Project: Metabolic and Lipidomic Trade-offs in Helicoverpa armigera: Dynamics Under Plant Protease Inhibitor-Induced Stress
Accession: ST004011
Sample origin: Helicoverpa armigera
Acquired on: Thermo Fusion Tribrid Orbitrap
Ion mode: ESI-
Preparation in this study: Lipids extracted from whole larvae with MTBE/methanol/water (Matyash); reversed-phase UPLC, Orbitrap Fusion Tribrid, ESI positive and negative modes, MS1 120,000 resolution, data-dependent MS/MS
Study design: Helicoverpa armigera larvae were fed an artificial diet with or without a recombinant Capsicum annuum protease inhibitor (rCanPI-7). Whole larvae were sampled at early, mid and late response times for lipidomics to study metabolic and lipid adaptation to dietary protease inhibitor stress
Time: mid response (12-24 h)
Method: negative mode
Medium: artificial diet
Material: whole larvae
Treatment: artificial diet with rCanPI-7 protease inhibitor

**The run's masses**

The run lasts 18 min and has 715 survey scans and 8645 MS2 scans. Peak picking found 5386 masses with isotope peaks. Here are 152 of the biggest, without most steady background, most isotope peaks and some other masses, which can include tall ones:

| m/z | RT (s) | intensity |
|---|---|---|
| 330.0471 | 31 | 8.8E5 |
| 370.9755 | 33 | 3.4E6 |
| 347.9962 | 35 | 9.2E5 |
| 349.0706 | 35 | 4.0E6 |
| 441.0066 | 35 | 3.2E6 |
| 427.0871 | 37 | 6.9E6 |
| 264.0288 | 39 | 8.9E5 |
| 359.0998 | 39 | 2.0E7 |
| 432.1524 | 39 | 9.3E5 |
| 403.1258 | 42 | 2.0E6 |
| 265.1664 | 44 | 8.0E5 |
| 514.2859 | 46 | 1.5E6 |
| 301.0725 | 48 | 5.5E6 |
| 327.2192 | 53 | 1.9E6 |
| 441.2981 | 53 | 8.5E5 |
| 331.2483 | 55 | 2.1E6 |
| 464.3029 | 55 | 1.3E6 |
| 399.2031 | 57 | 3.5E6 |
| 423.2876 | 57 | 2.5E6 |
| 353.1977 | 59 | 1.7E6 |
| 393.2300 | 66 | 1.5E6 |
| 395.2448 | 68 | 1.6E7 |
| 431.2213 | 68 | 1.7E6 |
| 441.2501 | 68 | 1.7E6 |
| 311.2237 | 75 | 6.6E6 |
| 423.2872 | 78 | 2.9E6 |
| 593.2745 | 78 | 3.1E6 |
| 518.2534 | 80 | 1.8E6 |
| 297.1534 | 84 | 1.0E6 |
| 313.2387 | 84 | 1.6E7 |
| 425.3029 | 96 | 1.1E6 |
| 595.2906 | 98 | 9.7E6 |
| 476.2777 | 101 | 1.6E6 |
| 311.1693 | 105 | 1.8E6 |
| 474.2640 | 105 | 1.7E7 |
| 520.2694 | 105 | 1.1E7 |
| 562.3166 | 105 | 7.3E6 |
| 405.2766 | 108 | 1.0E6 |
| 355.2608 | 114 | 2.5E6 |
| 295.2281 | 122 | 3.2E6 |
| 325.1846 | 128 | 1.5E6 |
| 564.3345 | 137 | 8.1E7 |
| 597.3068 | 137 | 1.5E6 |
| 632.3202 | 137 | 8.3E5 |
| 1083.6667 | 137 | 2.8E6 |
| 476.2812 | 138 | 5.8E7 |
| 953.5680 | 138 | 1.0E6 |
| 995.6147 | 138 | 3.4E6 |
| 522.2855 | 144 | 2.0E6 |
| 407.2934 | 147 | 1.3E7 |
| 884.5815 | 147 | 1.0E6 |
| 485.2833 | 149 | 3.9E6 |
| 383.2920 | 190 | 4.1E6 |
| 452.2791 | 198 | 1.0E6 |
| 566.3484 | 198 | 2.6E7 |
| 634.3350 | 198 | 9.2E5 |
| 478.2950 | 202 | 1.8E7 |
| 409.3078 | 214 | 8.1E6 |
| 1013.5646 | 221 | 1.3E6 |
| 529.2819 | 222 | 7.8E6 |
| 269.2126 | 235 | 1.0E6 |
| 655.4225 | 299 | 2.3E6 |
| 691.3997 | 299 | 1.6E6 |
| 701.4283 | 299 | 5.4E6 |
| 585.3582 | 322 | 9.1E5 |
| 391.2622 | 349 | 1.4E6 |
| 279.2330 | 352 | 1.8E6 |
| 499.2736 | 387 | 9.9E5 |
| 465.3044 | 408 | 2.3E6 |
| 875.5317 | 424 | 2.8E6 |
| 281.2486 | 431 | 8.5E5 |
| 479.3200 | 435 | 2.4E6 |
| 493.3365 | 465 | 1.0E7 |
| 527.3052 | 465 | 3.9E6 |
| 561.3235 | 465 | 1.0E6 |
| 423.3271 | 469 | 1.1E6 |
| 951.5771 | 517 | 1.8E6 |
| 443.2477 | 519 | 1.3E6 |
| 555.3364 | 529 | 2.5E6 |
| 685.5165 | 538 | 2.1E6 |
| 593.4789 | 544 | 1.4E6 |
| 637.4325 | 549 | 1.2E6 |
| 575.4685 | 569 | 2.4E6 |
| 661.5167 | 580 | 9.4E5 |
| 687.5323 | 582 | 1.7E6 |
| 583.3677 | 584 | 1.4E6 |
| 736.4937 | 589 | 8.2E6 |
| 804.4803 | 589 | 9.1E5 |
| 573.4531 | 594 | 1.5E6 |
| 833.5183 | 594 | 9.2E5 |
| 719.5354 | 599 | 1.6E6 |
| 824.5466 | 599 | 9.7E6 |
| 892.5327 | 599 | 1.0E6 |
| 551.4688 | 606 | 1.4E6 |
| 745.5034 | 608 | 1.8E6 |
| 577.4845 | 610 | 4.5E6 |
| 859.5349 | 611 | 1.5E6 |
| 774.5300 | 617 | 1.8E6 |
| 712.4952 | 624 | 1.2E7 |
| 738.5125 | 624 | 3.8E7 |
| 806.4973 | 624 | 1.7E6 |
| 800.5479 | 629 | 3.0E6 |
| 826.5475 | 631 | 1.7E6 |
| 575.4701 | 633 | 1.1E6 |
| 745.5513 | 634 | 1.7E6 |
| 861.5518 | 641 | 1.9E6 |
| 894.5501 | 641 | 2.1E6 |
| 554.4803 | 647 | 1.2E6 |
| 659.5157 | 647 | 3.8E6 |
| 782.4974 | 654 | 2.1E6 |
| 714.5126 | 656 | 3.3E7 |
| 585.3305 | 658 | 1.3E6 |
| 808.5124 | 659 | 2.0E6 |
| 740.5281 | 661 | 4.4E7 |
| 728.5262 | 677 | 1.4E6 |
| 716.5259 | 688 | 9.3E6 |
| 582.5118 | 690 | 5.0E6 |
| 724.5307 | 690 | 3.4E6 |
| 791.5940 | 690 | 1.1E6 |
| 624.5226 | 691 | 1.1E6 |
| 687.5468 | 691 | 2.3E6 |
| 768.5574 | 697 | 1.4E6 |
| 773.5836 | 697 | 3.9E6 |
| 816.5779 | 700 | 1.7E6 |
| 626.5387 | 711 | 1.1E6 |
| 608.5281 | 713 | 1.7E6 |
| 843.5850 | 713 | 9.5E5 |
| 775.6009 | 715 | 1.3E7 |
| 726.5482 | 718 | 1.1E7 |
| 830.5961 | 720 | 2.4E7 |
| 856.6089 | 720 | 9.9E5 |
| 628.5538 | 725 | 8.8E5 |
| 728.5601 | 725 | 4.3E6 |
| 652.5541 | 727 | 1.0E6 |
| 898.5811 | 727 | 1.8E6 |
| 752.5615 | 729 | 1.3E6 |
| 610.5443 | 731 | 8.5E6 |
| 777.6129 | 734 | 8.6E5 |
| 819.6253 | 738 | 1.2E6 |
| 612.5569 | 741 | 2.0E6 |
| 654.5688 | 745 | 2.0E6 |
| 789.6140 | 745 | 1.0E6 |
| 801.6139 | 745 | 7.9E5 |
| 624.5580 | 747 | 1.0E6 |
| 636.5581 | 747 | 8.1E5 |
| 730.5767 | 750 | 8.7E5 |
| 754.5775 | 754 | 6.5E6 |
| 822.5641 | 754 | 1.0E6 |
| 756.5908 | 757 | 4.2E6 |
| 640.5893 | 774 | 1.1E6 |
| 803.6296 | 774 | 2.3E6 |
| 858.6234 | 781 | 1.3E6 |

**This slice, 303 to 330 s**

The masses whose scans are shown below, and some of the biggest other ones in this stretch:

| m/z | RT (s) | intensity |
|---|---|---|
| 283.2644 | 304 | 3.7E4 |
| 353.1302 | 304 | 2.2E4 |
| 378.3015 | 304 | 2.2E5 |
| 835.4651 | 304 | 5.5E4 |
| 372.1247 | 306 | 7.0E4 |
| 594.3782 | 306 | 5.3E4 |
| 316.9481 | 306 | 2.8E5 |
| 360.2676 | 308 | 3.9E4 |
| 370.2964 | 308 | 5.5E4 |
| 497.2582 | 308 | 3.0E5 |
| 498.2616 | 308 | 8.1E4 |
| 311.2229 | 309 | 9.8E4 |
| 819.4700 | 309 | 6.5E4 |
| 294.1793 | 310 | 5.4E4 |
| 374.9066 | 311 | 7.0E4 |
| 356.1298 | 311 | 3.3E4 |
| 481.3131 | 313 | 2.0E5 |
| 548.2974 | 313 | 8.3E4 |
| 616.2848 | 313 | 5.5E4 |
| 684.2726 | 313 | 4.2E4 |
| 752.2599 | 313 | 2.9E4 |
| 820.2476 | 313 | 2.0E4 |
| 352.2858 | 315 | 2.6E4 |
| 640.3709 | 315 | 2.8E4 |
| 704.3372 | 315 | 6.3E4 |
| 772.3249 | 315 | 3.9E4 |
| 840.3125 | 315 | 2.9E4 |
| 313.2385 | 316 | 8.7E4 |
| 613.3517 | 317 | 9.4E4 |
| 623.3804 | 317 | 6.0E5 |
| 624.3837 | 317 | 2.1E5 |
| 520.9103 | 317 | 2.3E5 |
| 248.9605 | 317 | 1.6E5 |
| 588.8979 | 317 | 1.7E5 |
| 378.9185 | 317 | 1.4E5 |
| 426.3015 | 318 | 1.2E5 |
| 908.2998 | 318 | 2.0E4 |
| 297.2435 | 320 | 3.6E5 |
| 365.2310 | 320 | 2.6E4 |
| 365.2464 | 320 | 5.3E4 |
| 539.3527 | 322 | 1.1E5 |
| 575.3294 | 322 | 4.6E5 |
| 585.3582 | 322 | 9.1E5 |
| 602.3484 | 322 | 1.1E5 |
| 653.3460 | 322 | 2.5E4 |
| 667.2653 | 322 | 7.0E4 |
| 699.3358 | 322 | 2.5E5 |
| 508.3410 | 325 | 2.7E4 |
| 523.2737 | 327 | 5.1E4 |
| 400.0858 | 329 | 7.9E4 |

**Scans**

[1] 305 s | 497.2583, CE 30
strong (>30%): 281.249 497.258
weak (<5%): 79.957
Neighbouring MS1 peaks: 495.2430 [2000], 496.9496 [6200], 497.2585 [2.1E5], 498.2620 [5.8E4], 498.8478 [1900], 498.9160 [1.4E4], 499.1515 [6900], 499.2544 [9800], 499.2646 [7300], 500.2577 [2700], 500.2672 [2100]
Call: C26H41O7S-; most likely C26H42O7S as [M-H]-. No structure assigned. Estimated probability 0.88.
Peaks: 281.249 = C18H33O2- | 497.258 = C26H41O7S- (precursor)

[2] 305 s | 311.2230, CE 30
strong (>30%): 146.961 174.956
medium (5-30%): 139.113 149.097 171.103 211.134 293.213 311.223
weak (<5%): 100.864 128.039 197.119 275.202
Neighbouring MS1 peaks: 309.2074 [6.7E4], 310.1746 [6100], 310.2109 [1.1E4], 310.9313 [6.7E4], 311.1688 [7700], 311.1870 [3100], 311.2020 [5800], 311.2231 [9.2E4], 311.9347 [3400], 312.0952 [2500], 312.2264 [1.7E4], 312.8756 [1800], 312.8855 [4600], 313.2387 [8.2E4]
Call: Best ion formula, uncertain: C18H31O4-. Some main peaks are unassigned, so the spectrum may be mixed.

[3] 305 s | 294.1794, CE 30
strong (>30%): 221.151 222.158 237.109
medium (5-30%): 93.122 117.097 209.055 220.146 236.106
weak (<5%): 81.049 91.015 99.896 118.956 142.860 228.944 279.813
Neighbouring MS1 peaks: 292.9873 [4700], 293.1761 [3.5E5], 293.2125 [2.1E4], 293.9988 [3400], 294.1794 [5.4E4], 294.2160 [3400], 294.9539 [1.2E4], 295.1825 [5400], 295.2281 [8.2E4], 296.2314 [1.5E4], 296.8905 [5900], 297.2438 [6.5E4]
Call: Ion formula C17H25O4-; adduct and structure open. The selected precursor is its M+1 isotope peak.

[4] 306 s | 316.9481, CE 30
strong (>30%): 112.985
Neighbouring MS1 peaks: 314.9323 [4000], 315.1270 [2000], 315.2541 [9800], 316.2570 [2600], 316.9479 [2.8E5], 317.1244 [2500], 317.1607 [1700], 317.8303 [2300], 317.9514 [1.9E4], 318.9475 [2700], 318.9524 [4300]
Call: Reads as inorganic or metal-containing ion. This scan alone may not settle the call. Estimated probability 0.78.

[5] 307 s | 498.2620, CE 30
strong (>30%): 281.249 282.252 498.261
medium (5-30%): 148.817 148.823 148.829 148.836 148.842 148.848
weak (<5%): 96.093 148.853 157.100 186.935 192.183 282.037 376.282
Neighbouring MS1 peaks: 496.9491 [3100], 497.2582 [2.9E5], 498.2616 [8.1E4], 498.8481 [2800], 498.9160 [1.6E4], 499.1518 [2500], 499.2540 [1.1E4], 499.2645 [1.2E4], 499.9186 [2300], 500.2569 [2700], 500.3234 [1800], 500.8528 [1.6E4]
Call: Best ion formula, uncertain: C26H41O7S-. The selected precursor is its M+1 isotope peak.

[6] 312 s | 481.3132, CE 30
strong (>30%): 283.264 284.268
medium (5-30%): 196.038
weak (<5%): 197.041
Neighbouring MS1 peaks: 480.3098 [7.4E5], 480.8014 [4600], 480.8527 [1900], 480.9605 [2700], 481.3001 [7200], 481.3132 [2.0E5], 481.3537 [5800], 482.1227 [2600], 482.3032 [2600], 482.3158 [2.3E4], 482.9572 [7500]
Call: Best ion formula, uncertain: C23H47NO7P-. The selected precursor is its M+1 isotope peak.

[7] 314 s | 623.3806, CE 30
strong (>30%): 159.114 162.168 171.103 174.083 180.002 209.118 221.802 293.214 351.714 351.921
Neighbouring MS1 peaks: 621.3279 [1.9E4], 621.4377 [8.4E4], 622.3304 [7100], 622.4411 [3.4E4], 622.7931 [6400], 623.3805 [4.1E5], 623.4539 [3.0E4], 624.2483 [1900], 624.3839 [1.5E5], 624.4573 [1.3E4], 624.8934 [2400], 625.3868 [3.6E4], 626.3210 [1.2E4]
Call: Best ion formula, uncertain: C34H55O10-. Some main peaks are unassigned, so the spectrum may be mixed.

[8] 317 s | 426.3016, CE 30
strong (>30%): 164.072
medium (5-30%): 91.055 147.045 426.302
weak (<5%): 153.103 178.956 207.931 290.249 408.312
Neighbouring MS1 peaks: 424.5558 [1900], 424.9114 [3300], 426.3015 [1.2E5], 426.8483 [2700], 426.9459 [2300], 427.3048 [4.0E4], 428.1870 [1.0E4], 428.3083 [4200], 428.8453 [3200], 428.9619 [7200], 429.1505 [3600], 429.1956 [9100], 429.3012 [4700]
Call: A weak lead: FA 18:2 amide of phenylalanine, C27H41NO3, [M-H]-. Estimated probability 0.58.
Peaks: 91.055 = C7H7- | 147.045 = C9H7O2- | 164.072 = C9H10NO2- | 426.302 = C27H40NO3- (precursor)

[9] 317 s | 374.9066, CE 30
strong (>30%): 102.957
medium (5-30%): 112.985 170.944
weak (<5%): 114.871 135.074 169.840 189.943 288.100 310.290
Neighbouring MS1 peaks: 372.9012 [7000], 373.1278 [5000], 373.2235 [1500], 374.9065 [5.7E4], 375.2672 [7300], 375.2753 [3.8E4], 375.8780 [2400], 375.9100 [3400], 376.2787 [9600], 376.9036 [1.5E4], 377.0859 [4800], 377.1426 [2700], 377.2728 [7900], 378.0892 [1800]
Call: Probably not a sample metabolite as such: salt cluster ion, C5H5O10ClNa5-. Estimated probability 0.97.

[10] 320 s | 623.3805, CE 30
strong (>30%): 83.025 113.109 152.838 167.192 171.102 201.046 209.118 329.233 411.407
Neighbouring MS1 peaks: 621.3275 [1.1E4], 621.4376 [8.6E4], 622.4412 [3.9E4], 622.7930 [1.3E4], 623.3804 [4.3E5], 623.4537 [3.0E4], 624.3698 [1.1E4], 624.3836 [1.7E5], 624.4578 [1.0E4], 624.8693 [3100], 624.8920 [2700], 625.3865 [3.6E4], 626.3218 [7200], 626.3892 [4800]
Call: Best ion formula, uncertain: C34H55O10-. This scan alone may not settle the call. Some main peaks are unassigned, so the spectrum may be mixed.

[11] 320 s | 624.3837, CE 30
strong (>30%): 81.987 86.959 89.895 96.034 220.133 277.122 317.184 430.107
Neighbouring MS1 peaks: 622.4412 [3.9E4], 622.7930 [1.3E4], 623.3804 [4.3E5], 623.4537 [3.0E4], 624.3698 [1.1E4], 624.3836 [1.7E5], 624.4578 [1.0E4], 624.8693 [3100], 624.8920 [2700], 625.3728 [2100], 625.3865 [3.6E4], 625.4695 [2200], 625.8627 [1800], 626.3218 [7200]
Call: Best ion formula, uncertain: C34H55O10-. The selected precursor is its M+1 isotope peak.

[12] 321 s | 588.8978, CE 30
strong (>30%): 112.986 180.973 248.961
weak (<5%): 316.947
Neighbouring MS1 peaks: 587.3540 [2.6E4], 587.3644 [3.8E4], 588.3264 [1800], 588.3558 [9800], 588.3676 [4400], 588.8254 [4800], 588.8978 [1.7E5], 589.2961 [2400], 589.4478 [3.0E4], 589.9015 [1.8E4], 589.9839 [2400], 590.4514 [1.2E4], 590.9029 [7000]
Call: Reads as inorganic or metal-containing ion. Estimated probability 0.80.

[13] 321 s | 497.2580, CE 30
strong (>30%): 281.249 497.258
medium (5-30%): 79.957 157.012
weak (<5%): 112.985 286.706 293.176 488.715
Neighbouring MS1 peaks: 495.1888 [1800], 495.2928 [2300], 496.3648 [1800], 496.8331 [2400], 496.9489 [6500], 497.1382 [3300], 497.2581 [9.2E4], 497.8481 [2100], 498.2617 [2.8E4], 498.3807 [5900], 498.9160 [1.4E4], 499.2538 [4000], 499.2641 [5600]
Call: C26H41O7S-; most likely C26H42O7S as [M-H]-. No structure assigned. Estimated probability 0.87.
Peaks: 281.249 = C18H33O2- | 293.176 = C17H25O4- | 497.258 = C26H41O7S- (precursor)

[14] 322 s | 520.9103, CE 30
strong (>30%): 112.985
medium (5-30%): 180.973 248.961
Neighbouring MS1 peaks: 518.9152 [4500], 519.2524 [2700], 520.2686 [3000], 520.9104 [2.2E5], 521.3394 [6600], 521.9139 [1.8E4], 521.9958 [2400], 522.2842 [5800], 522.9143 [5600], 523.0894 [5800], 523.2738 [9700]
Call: Reads as inorganic or metal-containing ion. Estimated probability 0.80.

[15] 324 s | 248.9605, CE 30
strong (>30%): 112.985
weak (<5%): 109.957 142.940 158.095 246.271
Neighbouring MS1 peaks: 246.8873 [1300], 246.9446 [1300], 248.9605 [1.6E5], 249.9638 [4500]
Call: Reads as inorganic or metal-containing ion. Estimated probability 0.65.

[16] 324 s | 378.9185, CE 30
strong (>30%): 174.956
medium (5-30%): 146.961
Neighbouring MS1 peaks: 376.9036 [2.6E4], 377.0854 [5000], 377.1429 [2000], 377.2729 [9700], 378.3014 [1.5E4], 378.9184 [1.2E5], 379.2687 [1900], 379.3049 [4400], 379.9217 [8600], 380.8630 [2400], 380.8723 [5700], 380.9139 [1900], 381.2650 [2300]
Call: Reads as inorganic or metal-containing ion. Estimated probability 0.65.

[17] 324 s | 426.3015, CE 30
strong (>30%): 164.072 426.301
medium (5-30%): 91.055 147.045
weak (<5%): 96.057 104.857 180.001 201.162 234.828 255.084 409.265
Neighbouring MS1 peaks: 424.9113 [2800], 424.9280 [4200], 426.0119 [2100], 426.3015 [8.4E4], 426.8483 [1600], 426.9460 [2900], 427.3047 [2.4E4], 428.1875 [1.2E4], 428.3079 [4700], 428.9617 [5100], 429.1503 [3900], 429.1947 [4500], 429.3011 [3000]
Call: A weak lead: FA 18:2 amide of phenylalanine, C27H41NO3, [M-H]-. Estimated probability 0.57.
Peaks: 91.055 = C7H7- | 147.045 = C9H7O2- | 164.072 = C9H10NO2- | 426.301 = C27H40NO3- (precursor)

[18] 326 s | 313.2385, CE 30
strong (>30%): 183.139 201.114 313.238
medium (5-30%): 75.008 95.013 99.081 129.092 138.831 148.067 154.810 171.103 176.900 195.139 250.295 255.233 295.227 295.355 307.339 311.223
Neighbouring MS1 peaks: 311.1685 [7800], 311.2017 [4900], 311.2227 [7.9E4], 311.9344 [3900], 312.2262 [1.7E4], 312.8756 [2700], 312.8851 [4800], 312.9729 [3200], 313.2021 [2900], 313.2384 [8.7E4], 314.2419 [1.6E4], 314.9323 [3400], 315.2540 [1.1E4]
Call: Likely the lipid FA 18:1;O2 (C18H34O4, [M-H]-). Estimated probability 0.75.
Peaks: 75.008 = C2H3O3- | 95.013 = C5H3O2- | 99.081 = C6H11O- | 129.092 = C7H13O2- | 171.103 = C9H15O3- | 183.139 = C11H19O2- | 195.139 = C12H19O2- | 201.114 = C10H17O4- | 255.233 = C16H31O2- loss of C2H2O2 | 295.227 = C18H31O3- loss of H2O | 313.238 = C18H33O4- (precursor)

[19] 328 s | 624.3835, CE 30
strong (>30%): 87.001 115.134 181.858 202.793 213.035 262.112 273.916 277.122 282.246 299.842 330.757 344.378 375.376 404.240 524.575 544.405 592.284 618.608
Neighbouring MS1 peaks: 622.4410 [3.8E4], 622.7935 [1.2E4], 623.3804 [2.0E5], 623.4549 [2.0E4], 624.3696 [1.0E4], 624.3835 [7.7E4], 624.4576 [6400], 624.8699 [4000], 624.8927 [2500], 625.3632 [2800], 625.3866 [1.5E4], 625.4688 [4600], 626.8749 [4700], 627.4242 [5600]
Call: Best ion formula, uncertain: C34H55O10-. The selected precursor is its M+1 isotope peak.

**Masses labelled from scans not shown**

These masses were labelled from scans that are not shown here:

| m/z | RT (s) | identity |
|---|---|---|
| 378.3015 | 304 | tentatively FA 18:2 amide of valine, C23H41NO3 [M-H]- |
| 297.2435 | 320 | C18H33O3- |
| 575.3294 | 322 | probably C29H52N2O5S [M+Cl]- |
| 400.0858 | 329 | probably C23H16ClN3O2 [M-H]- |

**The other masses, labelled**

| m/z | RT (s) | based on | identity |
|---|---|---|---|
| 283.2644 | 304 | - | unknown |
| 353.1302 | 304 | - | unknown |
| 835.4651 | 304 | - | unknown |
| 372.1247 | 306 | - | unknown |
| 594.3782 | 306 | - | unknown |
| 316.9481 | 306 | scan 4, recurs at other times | probably an inorganic or metal-containing ion (perhaps background, or a peak's tail) |
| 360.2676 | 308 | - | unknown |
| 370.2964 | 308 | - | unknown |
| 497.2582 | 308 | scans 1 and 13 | probably C26H42O7S [M-H]- |
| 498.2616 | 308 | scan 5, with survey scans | probably an isotope peak of 497.2582 |
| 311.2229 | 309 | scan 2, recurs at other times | tentatively C18H31O4- (the spectrum may be mixed) (perhaps background, or a peak's tail) |
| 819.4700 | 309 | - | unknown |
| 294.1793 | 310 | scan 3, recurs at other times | perhaps an isotope peak of C17H25O4- (perhaps background, or a peak's tail) |
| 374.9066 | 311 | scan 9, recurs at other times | probably a salt cluster ion (perhaps background, or a peak's tail) |
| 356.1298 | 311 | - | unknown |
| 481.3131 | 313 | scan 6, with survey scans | probably an isotope peak of 480.3097 |
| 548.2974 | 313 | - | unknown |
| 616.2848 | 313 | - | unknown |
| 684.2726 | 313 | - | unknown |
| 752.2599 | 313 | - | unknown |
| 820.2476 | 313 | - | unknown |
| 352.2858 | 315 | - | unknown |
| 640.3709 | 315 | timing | probably [M+NO3]- of the molecule that gives 623.3804 (tentatively C33H54O8) |
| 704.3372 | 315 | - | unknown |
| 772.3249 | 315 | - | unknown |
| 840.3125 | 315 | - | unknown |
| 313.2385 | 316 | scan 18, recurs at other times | likely FA 18:1;O2, C18H34O4 [M-H]- (perhaps background, or a peak's tail) |
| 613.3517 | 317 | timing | probably [M+Cl]- of the molecule that gives 623.3804 (tentatively C33H54O8) |
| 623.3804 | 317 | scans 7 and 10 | tentatively C34H55O10- (the spectrum may be mixed), which with 613.3517 and 640.3709 fits [M+HCOO]- of C33H54O8 |
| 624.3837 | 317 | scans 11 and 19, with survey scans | probably an isotope peak of 623.3804 |
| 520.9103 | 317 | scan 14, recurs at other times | probably an inorganic or metal-containing ion (perhaps background, or a peak's tail) |
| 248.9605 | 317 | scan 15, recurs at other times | probably an inorganic or metal-containing ion (perhaps background, or a peak's tail) |
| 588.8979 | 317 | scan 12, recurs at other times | probably an inorganic or metal-containing ion (perhaps background, or a peak's tail) |
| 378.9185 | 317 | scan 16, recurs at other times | probably an inorganic or metal-containing ion (perhaps background, or a peak's tail) |
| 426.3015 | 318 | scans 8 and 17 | tentatively FA 18:2 amide of phenylalanine, C27H41NO3 [M-H]- |
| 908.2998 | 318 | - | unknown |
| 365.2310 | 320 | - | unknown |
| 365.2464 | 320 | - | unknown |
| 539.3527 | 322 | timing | probably [M-H]- of the molecule that gives 575.3294 (C29H52N2O5S) |
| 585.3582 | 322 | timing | probably [M+HCOO]- of the molecule that gives 575.3294 (C29H52N2O5S) |
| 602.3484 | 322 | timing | probably [M+NO3]- of the molecule that gives 575.3294 (C29H52N2O5S) |
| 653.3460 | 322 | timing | probably [M+CF3COO]- of the molecule that gives 575.3294 (C29H52N2O5S) |
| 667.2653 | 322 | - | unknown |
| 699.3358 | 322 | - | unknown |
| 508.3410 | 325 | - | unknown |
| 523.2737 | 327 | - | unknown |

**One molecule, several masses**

- At 317 s, 3 masses probably come from one molecule, C33H54O8: 623.3804 [M+HCOO]-, 613.3517 [M+Cl]- and 640.3709 [M+NO3]-.
- At 322 s, 5 masses probably come from one molecule, C29H52N2O5S: 575.3294 [M+Cl]-, 539.3527 [M-H]-, 585.3582 [M+HCOO]-, 602.3484 [M+NO3]- and 653.3460 [M+CF3COO]-.